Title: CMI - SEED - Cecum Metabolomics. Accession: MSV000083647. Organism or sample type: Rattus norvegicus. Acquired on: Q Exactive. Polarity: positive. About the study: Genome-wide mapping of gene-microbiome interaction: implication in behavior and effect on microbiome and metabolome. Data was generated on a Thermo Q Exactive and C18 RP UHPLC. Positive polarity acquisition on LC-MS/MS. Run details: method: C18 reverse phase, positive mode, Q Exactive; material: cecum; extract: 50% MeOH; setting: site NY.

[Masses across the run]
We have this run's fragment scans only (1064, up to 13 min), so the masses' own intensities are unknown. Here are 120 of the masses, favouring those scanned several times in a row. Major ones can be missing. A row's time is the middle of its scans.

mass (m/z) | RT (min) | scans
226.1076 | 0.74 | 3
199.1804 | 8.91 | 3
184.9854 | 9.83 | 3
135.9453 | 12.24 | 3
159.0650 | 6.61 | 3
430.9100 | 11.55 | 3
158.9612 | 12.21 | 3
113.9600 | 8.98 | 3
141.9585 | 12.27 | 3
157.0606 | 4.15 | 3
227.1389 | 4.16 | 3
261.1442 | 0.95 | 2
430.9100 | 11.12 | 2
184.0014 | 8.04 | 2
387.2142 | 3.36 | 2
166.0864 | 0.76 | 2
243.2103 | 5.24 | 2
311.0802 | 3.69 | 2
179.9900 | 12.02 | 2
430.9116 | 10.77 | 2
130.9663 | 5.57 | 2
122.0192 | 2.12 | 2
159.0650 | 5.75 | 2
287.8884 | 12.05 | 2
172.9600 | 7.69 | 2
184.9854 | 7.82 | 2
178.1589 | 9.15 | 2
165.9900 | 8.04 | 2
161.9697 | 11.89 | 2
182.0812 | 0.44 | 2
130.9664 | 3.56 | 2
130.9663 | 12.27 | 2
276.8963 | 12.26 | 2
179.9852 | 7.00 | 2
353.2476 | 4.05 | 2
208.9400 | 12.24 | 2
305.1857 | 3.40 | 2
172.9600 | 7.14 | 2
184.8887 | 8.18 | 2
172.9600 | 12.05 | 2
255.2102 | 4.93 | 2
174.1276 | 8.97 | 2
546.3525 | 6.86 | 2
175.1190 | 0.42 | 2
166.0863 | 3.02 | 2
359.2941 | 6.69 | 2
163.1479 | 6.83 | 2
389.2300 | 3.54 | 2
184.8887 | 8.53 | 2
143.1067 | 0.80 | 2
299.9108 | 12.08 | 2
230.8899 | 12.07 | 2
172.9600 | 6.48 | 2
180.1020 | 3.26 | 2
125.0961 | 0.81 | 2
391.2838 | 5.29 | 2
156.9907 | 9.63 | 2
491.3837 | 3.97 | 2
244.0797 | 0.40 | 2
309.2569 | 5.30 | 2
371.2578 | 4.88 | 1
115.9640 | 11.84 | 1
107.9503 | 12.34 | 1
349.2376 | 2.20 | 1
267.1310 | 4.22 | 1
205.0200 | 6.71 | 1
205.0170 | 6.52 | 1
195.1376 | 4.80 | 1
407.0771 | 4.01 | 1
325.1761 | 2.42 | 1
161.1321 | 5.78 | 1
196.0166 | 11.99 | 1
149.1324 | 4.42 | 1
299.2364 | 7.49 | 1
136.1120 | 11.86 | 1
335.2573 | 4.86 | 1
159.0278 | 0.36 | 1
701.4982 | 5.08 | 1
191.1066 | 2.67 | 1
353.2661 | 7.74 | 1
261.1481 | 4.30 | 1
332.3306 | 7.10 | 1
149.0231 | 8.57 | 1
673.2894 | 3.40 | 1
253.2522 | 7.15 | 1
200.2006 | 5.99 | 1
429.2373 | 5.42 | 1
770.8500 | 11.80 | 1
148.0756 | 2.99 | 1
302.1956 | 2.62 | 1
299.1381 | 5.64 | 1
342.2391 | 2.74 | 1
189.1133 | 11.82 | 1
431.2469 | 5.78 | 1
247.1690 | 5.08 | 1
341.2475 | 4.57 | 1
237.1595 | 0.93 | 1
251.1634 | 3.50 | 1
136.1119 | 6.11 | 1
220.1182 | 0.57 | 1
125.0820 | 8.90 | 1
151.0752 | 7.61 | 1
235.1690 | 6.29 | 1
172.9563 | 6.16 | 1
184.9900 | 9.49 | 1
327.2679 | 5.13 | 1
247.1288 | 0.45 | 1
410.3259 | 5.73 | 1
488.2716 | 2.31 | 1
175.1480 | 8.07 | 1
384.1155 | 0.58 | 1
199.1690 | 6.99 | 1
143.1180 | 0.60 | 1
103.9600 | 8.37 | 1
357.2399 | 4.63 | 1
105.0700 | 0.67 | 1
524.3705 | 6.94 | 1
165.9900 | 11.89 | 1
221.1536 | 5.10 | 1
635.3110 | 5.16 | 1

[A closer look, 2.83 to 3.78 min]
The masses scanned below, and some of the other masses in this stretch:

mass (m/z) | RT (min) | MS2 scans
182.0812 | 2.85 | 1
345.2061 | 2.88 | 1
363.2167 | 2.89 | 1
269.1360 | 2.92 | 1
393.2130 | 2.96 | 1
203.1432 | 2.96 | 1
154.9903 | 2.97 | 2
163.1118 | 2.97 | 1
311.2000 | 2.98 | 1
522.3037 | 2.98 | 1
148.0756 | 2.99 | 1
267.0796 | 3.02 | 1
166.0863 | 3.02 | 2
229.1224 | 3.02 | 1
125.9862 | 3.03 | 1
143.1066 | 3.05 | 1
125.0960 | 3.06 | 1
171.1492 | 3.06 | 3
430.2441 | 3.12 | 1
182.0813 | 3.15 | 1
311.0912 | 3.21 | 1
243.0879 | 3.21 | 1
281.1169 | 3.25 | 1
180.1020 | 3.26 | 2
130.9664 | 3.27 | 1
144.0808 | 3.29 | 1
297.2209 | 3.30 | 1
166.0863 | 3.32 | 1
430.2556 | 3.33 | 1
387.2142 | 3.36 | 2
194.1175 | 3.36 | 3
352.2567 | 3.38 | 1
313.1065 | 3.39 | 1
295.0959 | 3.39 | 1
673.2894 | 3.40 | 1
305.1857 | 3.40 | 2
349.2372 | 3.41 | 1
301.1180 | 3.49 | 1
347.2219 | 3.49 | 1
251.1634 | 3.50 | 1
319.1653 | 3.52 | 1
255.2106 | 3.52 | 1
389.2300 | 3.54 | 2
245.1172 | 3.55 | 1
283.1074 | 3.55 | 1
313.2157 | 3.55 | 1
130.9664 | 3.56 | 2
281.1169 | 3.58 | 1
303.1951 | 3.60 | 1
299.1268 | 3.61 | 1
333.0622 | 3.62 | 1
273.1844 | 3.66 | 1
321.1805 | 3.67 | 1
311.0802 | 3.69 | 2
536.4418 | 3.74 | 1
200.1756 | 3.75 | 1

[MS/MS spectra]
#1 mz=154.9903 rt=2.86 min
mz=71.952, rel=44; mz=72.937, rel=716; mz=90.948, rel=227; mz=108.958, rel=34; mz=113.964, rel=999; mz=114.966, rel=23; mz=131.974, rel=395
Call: Likely inorganic or metal-containing ion. Estimated probability 0.80.

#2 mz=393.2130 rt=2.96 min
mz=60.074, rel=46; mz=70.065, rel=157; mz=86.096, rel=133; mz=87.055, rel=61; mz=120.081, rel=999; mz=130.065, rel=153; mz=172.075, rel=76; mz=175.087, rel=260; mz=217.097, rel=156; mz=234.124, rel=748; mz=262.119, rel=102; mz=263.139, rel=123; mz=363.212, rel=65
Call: Tentatively Asn-Phe-Leu, CC(C)CC(NC(=O)C(Cc1ccccc1)NC(=O)C(N)CC(N)=O)C(=O)O or a related isomer (C19H28N4O5, [M+H]+). Estimated probability 0.52. Likely class: Polypeptides.
Ranked candidates for C19H28N4O5 [M+H]+: Asn-Phe-Leu, CC(C)CC(NC(=O)C(Cc1ccccc1)NC(=O)C(N)CC(N)=O)C(=O)O (32%); Asn-Phe-Ile, CCC(C)C(NC(=O)C(Cc1ccccc1)NC(=O)C(N)CC(N)=O)C(=O)O (9%); other (59%)
Peak assignments: 263.139 = C14H19N2O3+ (loss of C5H10N2O2); 262.119 = C13H16N3O3+ (loss of C6H13NO2); 234.124 = C12H16N3O2+ (loss of C7H13NO3); 217.097 = C12H13N2O2+ (loss of C7H16N2O3); 175.087 = C10H11N2O+; 172.075 = C11H10NO+; 130.065 = C9H8N+; 120.081 = C8H10N+; 87.055 = C3H7N2O+; 86.096 = C5H12N+; 70.065 = C4H8N+

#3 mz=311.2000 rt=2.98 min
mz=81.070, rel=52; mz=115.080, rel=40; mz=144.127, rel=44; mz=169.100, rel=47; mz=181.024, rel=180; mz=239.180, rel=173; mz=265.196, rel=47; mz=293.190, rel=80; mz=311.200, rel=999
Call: The ion is C21H27O2+. Estimated probability 0.92.
Peak assignments: 311.200 = C21H27O2+ (precursor); 293.190 = C21H25O+ (loss of H2O); 265.196 = C20H25+ (loss of CH2O2); 239.180 = C18H23+ (loss of C3H4O2); 169.100 = C13H13+ (loss of C8H14O2); 81.070 = C6H9+

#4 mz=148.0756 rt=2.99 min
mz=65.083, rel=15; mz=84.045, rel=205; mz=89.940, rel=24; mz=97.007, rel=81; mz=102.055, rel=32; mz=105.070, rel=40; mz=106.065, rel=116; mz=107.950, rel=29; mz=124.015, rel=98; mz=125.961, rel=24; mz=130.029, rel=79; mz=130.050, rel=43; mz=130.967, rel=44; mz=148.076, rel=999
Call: The ion is C9H10NO+.

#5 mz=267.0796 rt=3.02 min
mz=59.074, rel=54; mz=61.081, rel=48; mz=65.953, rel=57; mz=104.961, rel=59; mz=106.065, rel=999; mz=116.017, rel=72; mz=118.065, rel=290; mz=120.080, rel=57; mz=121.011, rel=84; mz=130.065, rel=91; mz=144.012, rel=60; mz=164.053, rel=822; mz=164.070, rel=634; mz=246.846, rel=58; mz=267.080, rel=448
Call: Likely formula C12H14N2O3S ([M+H]+, ion C12H15N2O3S+). Estimated probability 0.91. Likely class: Carboxylic acids and derivatives.
Ranked candidates for C12H14N2O3S [M+H]+: O=C(O)CNC(=O)C1CSC(c2ccccc2)N1 (in silico) (20%); (2-aminoacetyl) 2-phenyl-1,3-thiazolidine-4-carboxylate, NCC(=O)OC(=O)C1CSC(c2ccccc2)N1 (4%); other (76%)
Peak assignments: 267.080 = C12H15N2O3S+ (precursor); 164.053 = C9H10NS+ (loss of C3H5NO3); 144.012 = C5H6NO2S+ (loss of C7H9NO); 130.065 = C9H8N+ (loss of C3H7NO3S); 121.011 = C7H5S+ (loss of C5H10N2O3); 120.080 = C8H10N+ (loss of C4H5NO3S); 118.065 = C8H8N+ (loss of C4H7NO3S); 116.017 = C4H6NOS+ (loss of C8H9NO2); 106.065 = C7H8N+ (loss of C5H7NO3S)

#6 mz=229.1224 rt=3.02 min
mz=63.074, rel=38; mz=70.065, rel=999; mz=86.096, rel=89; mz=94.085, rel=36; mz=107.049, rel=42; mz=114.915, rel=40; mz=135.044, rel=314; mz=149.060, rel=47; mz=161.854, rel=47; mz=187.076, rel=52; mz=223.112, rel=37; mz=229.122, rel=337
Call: Small ions: 86.096 C5H12N+, 70.065 C4H8N+. Commonly read as 70.065 (proline immonium), though other structures fit. No formula scored well. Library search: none.

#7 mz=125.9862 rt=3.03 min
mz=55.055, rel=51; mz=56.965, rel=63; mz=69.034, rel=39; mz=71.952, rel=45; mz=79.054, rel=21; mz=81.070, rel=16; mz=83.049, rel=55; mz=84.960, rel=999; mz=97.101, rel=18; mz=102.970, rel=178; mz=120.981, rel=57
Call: Probably not a sample metabolite as such: calcium adduct ion, CaC3H4NO2+. Estimated probability 0.65.

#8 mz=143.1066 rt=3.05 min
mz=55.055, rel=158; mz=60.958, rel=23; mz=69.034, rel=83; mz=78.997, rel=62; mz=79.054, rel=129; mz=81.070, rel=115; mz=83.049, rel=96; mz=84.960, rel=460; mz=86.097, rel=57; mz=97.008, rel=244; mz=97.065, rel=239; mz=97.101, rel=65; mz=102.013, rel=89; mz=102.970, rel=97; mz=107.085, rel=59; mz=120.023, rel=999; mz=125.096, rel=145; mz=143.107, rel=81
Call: Best ion formula, uncertain: C8H15O2+. Much of the strong signal is not assigned to this ion.

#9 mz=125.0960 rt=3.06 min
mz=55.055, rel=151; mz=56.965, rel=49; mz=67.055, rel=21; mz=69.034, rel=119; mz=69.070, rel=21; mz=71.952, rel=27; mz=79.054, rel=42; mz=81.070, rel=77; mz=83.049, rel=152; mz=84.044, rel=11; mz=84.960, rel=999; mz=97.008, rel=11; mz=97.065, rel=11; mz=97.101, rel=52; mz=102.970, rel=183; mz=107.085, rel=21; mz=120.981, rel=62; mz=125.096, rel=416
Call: Likely formula C8H12O ([M+H]+, ion C8H13O+). Much of the strong signal is not assigned to this ion.

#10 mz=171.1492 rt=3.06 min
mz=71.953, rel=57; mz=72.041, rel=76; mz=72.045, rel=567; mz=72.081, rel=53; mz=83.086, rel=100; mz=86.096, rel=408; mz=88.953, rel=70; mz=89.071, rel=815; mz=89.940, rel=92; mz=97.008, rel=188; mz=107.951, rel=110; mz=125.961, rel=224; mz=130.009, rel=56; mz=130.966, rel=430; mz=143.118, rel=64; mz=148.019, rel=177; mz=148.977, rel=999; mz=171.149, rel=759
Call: Best ion formula, uncertain: C9H19N2O+.

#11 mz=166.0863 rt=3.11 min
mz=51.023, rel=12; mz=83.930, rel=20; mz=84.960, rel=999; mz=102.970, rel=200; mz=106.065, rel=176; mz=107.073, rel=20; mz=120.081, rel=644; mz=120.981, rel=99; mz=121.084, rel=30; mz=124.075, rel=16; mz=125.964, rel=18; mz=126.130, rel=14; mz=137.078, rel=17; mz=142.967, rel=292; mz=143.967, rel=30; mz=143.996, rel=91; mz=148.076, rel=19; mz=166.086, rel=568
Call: The ion is C9H12NO2+. Much of the strong signal is not assigned to this ion.

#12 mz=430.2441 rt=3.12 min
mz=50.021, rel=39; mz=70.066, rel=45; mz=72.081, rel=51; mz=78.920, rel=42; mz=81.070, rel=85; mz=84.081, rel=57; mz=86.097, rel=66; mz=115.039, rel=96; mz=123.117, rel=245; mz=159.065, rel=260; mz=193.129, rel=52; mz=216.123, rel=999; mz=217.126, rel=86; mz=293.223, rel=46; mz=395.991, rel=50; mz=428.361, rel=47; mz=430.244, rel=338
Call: Likely COC(=O)CCC(=O)OCCN1C(C)(C)CC(OC(=O)CCC(=O)OC)CC1(C)C (C21H35NO8, [M+H]+). Estimated probability 0.76.
Ranked candidates for C21H35NO8 [M+H]+: COC(=O)CCC(=O)OCCN1C(C)(C)CC(OC(=O)CCC(=O)OC)CC1(C)C (76%); other (24%)
Peak assignments: 430.244 = C21H36NO8+ (precursor); 216.123 = C10H18NO4+; 159.065 = C7H11O4+ (*CCOC(=O)CCC(=O)OC); 123.117 = C9H15+; 115.039 = C5H7O3+ (*C(=O)CCC(=O)OC); 86.097 = C5H12N+; 84.081 = C5H10N+ tetrahydropyridinium (piperidine type); 81.070 = C6H9+; 72.081 = C4H10N+; 70.066 = C4H8N+

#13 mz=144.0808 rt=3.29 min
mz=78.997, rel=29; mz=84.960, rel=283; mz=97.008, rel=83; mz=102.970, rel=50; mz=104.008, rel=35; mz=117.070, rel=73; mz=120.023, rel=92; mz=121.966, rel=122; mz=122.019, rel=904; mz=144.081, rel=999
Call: The ion is C10H10N+. May be an in-source fragment. Much of the strong signal is not assigned to this ion.

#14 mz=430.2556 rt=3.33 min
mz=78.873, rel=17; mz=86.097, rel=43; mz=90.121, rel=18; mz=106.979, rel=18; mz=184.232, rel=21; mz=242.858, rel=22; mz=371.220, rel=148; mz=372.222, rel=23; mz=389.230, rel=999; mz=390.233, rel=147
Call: Best ion formula, uncertain: C23H37NNaO5+. This ion alone may not settle the call. Estimated probability 0.71.
Peak assignments: 389.230 = C21H34NaO5+ (loss of C2H3N); 371.220 = C21H32NaO4+ (loss of C2H5NO); 86.097 = C5H12N+

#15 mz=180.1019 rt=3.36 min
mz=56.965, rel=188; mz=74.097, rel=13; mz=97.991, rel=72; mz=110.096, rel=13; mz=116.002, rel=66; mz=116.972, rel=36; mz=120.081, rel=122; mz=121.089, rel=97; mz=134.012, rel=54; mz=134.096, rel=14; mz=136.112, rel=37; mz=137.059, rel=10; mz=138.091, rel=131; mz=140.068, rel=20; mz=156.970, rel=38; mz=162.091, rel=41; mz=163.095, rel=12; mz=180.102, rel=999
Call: The ion is C10H14NO2+.

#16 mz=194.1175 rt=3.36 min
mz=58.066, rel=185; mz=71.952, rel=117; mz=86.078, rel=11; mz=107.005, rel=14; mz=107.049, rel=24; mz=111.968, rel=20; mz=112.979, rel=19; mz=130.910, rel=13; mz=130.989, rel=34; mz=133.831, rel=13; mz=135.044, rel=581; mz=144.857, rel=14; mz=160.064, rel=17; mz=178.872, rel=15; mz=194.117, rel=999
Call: Likely formula C11H16NO2 ([M]+, ion C11H16NO2+). Estimated probability 0.80.
Ranked candidates for C11H16NO2 [M]+: (4-carboxyphenyl)methyl-trimethylazanium, C[N+](C)(C)Cc1ccc(C(=O)O)cc1 (48%); (3-carboxyphenyl)methyl-trimethylazanium, C[N+](C)(C)Cc1cccc(C(=O)O)c1 (3%); other (49%)
Peak assignments: 194.117 = C11H16NO2+ (precursor); 135.044 = C8H7O2+ (loss of C3H9N); 107.049 = C7H7O+ (loss of C4H9NO); 58.066 = C3H8N+ (loss of C8H8O2)

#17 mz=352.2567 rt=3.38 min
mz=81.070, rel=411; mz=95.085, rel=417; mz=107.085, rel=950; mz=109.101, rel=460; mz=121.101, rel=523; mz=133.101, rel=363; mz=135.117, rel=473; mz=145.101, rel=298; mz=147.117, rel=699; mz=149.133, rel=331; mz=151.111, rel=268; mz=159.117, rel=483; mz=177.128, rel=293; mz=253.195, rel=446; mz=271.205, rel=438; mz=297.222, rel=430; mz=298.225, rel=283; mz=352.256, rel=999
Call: Losses from the precursor: 3 H2O to 298.225. Small ions: 151.111 C10H15O+, 149.133 C11H17+, 147.117 C11H15+, 145.101 C11H13+, 135.117 C10H15+, 133.101 C10H13+, 121.101 C9H13+, 109.101 C8H13+, 107.085 C8H11+, 95.085 C7H11+, 81.070 C6H9+. Candidate ion formulas, none certain: C17H35N3NaO3+ 0.10. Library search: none.

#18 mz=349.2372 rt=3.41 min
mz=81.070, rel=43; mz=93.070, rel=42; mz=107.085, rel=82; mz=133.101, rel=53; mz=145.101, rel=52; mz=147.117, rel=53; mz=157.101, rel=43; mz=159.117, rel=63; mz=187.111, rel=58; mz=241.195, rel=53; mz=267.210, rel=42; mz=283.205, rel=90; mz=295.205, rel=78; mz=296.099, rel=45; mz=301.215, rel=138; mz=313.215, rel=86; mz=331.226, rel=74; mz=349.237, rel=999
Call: Tentatively Alfadolone, CC12CC(=O)C3C(CCC4CC(O)CCC43C)C1CCC2C(=O)CO (C21H32O4, [M+H]+). Estimated probability 0.61. Likely class: Steroids and steroid derivatives.
Ranked candidates for C21H32O4 [M+H]+: Alfadolone, CC12CC(=O)C3C(CCC4CC(O)CCC43C)C1CCC2C(=O)CO (61%); CC(=O)C1(O)CCC2C3CCC4CC(O)CCC4(C)C3C(=O)CC21C (7%); CC12CCCCC1CCC1C2C2CC3(C(O)O2)C(C(=O)CO)CCC13 (5%); CC12CCC(O)CC1CCC1C2C(=O)CC2(C)C1CCC(=O)C2(C)O (4%); other (23%)
Peak assignments: 349.237 = C21H33O4+ (precursor); 331.226 = C21H31O3+ (loss of H2O); 313.215 = C21H29O2+ (loss of 2 H2O); 301.215 = C20H29O2+ (loss of CH4O2); 295.205 = C21H27O+ (loss of 3 H2O); 283.205 = C20H27O+; 267.210 = C20H27+; 241.195 = C18H25+ (loss of C3H8O4); 187.111 = C13H15O+ (loss of C8H18O3); 159.117 = C12H15+ (loss of C9H18O4); 157.101 = C12H13+ (loss of C9H20O4); 147.117 = C11H15+; 145.101 = C11H13+; 133.101 = C10H13+; 107.085 = C8H11+; 93.070 = C7H9+; 81.070 = C6H9+

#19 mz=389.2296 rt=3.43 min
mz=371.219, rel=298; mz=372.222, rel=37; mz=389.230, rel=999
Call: Tentatively Arbaprostil, CCCCCC(C)(O)C=CC1C(O)CC(=O)C1CC=CCCCC(=O)O (C21H34O5, [M+Na]+). Estimated probability 0.65. Likely class: Fatty Acyls.
Ranked candidates for C21H34O5 [M+Na]+: Arbaprostil, CCCCCC(C)(O)C=CC1C(O)CC(=O)C1CC=CCCCC(=O)O (65%); Prostaglandin E2 methyl ester, CCCCCC(O)C=CC1C(O)CC(=O)C1CC=CCCCC(=O)OC (4%); CCCCCC(O)C=CC1C(CCCCCCC(=O)O)=C(C=O)CC1O (3%); other (28%)
Peak assignments: 389.230 = C21H34NaO5+ (precursor); 371.219 = C21H32NaO4+ (loss of H2O)

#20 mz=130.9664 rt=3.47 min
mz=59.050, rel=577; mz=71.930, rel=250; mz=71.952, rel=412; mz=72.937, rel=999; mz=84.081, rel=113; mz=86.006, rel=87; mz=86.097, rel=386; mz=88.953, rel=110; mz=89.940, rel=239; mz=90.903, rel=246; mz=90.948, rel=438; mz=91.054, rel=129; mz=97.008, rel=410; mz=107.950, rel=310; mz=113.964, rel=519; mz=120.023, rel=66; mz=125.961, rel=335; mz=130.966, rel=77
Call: Probably not a sample metabolite as such: iron adduct ion, FeC2H5NO2+. Estimated probability 0.97.

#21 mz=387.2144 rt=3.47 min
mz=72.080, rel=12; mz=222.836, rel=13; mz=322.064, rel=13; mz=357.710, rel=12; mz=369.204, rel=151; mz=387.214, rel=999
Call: Best ion formula, uncertain: C21H32NaO5+. Estimated probability 0.90.
Peak assignments: 387.214 = C21H32NaO5+ (precursor); 369.204 = C21H30NaO4+ (loss of H2O)

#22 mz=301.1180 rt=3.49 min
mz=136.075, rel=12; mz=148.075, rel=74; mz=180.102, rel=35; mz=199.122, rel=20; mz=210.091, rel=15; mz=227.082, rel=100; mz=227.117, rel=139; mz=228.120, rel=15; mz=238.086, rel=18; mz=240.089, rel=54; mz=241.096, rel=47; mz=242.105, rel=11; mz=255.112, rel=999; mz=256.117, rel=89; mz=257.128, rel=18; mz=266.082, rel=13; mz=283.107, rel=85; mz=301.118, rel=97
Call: Likely formula C16H16N2O4 ([M+H]+, ion C16H17N2O4+). Estimated probability 0.83.
Ranked candidates for C16H16N2O4 [M+H]+: C=CC1=C(C)C(=CC2=C(C)C(=CCC(=O)O)C(=O)N2)NC1=O (in silico) (5%); C=CC1=C(C)C(=O)NC1=CC1=C(C)C(=CCC(=O)O)C(=O)N1 (in silico) (5%); other (90%)
Peak assignments: 301.118 = C16H17N2O4+ (precursor); 283.107 = C16H15N2O3+ (loss of H2O); 255.112 = C15H15N2O2+ (loss of CH2O2); 241.096 = C14H13N2O2+ (loss of C2H4O2); 227.117 = C14H15N2O+ (loss of C2H2O3); 227.082 = C13H11N2O2+ (loss of C3H6O2); 148.075 = C9H10NO+ (loss of C7H7NO3)

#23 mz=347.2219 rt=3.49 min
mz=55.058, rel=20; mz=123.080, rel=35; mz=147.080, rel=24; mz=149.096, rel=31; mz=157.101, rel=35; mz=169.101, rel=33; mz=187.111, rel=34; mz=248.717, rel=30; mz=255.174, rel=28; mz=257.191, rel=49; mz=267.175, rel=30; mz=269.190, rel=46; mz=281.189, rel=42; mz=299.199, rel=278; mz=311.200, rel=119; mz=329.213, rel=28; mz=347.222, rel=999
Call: Likely formula C21H30O4 ([M+H]+, ion C21H31O4+). Estimated probability 0.78. Likely class: Steroids and steroid derivatives.
Ranked candidates for C21H30O4 [M+H]+: UNII-5TTW07O3PA, CC12CCC(=O)C=C1CCC1C2C(=O)CC2(C)C(C(O)CO)CCC12 (7%); CC(=O)C1(O)CCC2C3CCC4=CC(=O)CCC4(CO)C3CCC21C (in silico) (4%); CC(=O)C1CCC2C3CCC4=CC(=O)CCC4(CO)C3C(O)CC12C (in silico) (3%); CC12CCC(=O)C=C1CCC1C2C(=O)CC2(C)C1CCC2(O)CCO (in silico) (3%); other (83%)
Peak assignments: 347.222 = C21H31O4+ (precursor); 311.200 = C21H27O2+ (loss of 2 H2O); 269.190 = C19H25O+ (loss of C2H6O3); 267.175 = C19H23O+; 257.191 = C18H25O+ (loss of C3H6O3); 255.174 = C18H23O+ (loss of C3H8O3); 187.111 = C13H15O+ (loss of C8H16O3); 169.101 = C13H13+ (loss of C8H18O4); 157.101 = C12H13+ (loss of C9H18O4); 149.096 = C10H13O+ (loss of C11H18O3); 147.080 = C10H11O+; 123.080 = C8H11O+

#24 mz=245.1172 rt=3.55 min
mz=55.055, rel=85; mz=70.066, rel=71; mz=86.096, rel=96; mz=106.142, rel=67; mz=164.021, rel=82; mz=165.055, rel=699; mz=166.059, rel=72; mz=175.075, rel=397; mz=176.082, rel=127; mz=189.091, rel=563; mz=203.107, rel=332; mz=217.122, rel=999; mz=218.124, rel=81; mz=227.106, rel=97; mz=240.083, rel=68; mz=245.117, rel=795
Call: The ion is C15H17O3+. Estimated probability 1.00.
Peak assignments: 245.117 = C15H17O3+ (precursor); 227.106 = C15H15O2+ (loss of H2O); 217.122 = C14H17O2+ (loss of CO); 203.107 = C13H15O2+ (loss of C2H2O); 189.091 = C12H13O2+ (loss of C3H4O); 176.082 = C11H12O2+•; 175.075 = C11H11O2+ (loss of C4H6O); 165.055 = C9H9O3+ (loss of C6H8); 55.055 = C4H7+ (loss of C11H10O3)

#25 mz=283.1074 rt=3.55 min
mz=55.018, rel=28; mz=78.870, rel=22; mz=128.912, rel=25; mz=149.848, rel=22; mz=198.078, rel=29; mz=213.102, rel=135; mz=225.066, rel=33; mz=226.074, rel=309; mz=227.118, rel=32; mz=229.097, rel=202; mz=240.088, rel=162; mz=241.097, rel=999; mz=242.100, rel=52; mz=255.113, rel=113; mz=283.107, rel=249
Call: Comes out with scan 22, and together they fit one molecule, C16H16N2O4, as [M+H]+ there and [M+H-H2O]+ here. So this ion is probably C16H15N2O3+.
Peak assignments: 283.107 = C16H15N2O3+ (precursor); 255.113 = C15H15N2O2+ (loss of CO); 241.097 = C14H13N2O2+ (loss of C2H2O); 240.088 = C14H12N2O2+•; 229.097 = C13H13N2O2+ (loss of C3H2O); 226.074 = C13H10N2O2+•; 213.102 = C13H13N2O+ (loss of C3H2O2)

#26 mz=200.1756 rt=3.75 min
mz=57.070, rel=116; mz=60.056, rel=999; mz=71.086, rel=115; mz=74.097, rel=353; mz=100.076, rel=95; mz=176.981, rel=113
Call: Likely formula C10H21N3O ([M+H]+, ion C10H22N3O+). Estimated probability 0.99.
Ranked candidates for C10H21N3O [M+H]+: N-(diaminomethylidene)nonanamide, CCCCCCCCC(=O)N=C(N)N (in silico) (10%); other (90%)
Peak assignments: 100.076 = C5H10NO+ (loss of C5H12N2); 74.097 = C4H12N+ (loss of C6H10N2O); 71.086 = C5H11+ (loss of C5H11N3O); 57.070 = C4H9+ (loss of C6H13N3O)

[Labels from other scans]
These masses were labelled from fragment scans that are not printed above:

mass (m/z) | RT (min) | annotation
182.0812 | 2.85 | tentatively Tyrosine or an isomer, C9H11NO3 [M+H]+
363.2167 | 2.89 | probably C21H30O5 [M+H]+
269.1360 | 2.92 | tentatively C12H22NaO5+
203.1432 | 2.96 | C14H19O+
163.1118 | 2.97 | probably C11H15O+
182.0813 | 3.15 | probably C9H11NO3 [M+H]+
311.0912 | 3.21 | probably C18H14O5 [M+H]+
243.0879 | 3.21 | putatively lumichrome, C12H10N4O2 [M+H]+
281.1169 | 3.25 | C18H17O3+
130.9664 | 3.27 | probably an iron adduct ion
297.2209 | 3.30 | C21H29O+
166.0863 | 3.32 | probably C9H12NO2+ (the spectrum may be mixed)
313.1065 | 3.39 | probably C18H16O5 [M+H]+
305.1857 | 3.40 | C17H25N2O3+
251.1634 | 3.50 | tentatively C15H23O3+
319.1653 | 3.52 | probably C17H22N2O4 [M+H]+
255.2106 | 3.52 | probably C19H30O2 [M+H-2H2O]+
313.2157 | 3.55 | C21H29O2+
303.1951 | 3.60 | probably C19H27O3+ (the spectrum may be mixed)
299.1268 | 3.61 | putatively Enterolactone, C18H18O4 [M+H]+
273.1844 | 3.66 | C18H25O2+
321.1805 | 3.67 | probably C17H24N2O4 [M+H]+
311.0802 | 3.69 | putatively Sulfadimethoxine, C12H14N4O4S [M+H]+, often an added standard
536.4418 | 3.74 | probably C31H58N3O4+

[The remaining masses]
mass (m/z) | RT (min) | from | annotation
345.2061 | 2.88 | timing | probably [M+H-H2O]+ of the molecule that gives 363.2167 (C21H30O5)
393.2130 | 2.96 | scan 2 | tentatively Asn-Phe-Leu or an isomer, C19H28N4O5 [M+H]+
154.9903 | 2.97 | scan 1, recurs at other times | probably an inorganic or metal-containing ion (perhaps background, or a peak's tail)
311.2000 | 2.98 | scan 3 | C21H27O2+
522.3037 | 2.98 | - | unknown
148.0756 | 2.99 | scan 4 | probably C9H10NO+
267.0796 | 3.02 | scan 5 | probably C12H14N2O3S [M+H]+
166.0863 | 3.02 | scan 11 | probably C9H12NO2+ (the spectrum may be mixed)
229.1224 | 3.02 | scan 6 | unknown
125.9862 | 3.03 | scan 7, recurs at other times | probably a calcium adduct ion (perhaps background, or a peak's tail)
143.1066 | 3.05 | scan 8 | tentatively C8H15O2+ (the spectrum may be mixed)
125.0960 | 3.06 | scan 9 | probably C8H12O [M+H]+ (the spectrum may be mixed)
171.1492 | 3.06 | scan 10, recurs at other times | tentatively C9H19N2O+ (perhaps background, or a peak's tail)
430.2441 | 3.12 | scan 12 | likely COC(=O)CCC(=O)OCCN1C(C)(C)CC(OC(=O)CCC(=O)OC)CC1(C)C, C21H35NO8 [M+H]+, usually a lab contaminant
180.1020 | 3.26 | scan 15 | probably C10H14NO2+
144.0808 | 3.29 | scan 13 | probably C10H10N+ (the spectrum may be mixed)
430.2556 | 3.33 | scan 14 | tentatively C23H37NNaO5+
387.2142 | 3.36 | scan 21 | tentatively C21H32NaO5+
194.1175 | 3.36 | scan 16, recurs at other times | probably C11H16NO2 [M]+ (perhaps background, or a peak's tail)
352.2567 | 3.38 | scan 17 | unknown
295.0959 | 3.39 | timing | probably [M+H-H2O]+ of the molecule that gives 313.1065 (C18H16O5)
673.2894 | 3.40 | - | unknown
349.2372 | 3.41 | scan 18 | tentatively Alfadolone, C21H32O4 [M+H]+
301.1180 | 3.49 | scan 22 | probably C16H16N2O4 [M+H]+
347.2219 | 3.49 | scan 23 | probably C21H30O4 [M+H]+
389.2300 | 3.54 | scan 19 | tentatively Arbaprostil, C21H34O5 [M+Na]+
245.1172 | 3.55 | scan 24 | C15H17O3+
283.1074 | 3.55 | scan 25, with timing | probably [M+H-H2O]+ of the molecule that gives 301.1180 (C16H16N2O4)
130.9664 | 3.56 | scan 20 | probably an iron adduct ion
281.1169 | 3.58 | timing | probably [M+H-H2O]+ of the molecule that gives 299.1268 (putatively Enterolactone)
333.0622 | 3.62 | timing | probably [M+Na]+ of the molecule that gives 311.0802 (putatively Sulfadimethoxine), often an added standard
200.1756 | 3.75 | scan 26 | probably C10H21N3O [M+H]+

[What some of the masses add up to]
- At 2.89 min, 2 masses probably come from one molecule, C21H30O5: 363.2167 [M+H]+ and 345.2061 [M+H-H2O]+.
- At 3.39 min, 2 masses probably come from one molecule, C18H16O5: 313.1065 [M+H]+ and 295.0959 [M+H-H2O]+.
- At 3.49 min, 2 masses probably come from one molecule, C16H16N2O4: 301.1180 [M+H]+ and 283.1074 [M+H-H2O]+.
- At 3.61 min, 2 masses probably come from one molecule, putatively Enterolactone (C18H18O4): 299.1268 [M+H]+ and 281.1169 [M+H-H2O]+.
- At 3.69 min, 2 masses probably come from one molecule, putatively Sulfadimethoxine (C12H14N4O4S), often an added standard: 311.0802 [M+H]+ and 333.0622 [M+Na]+.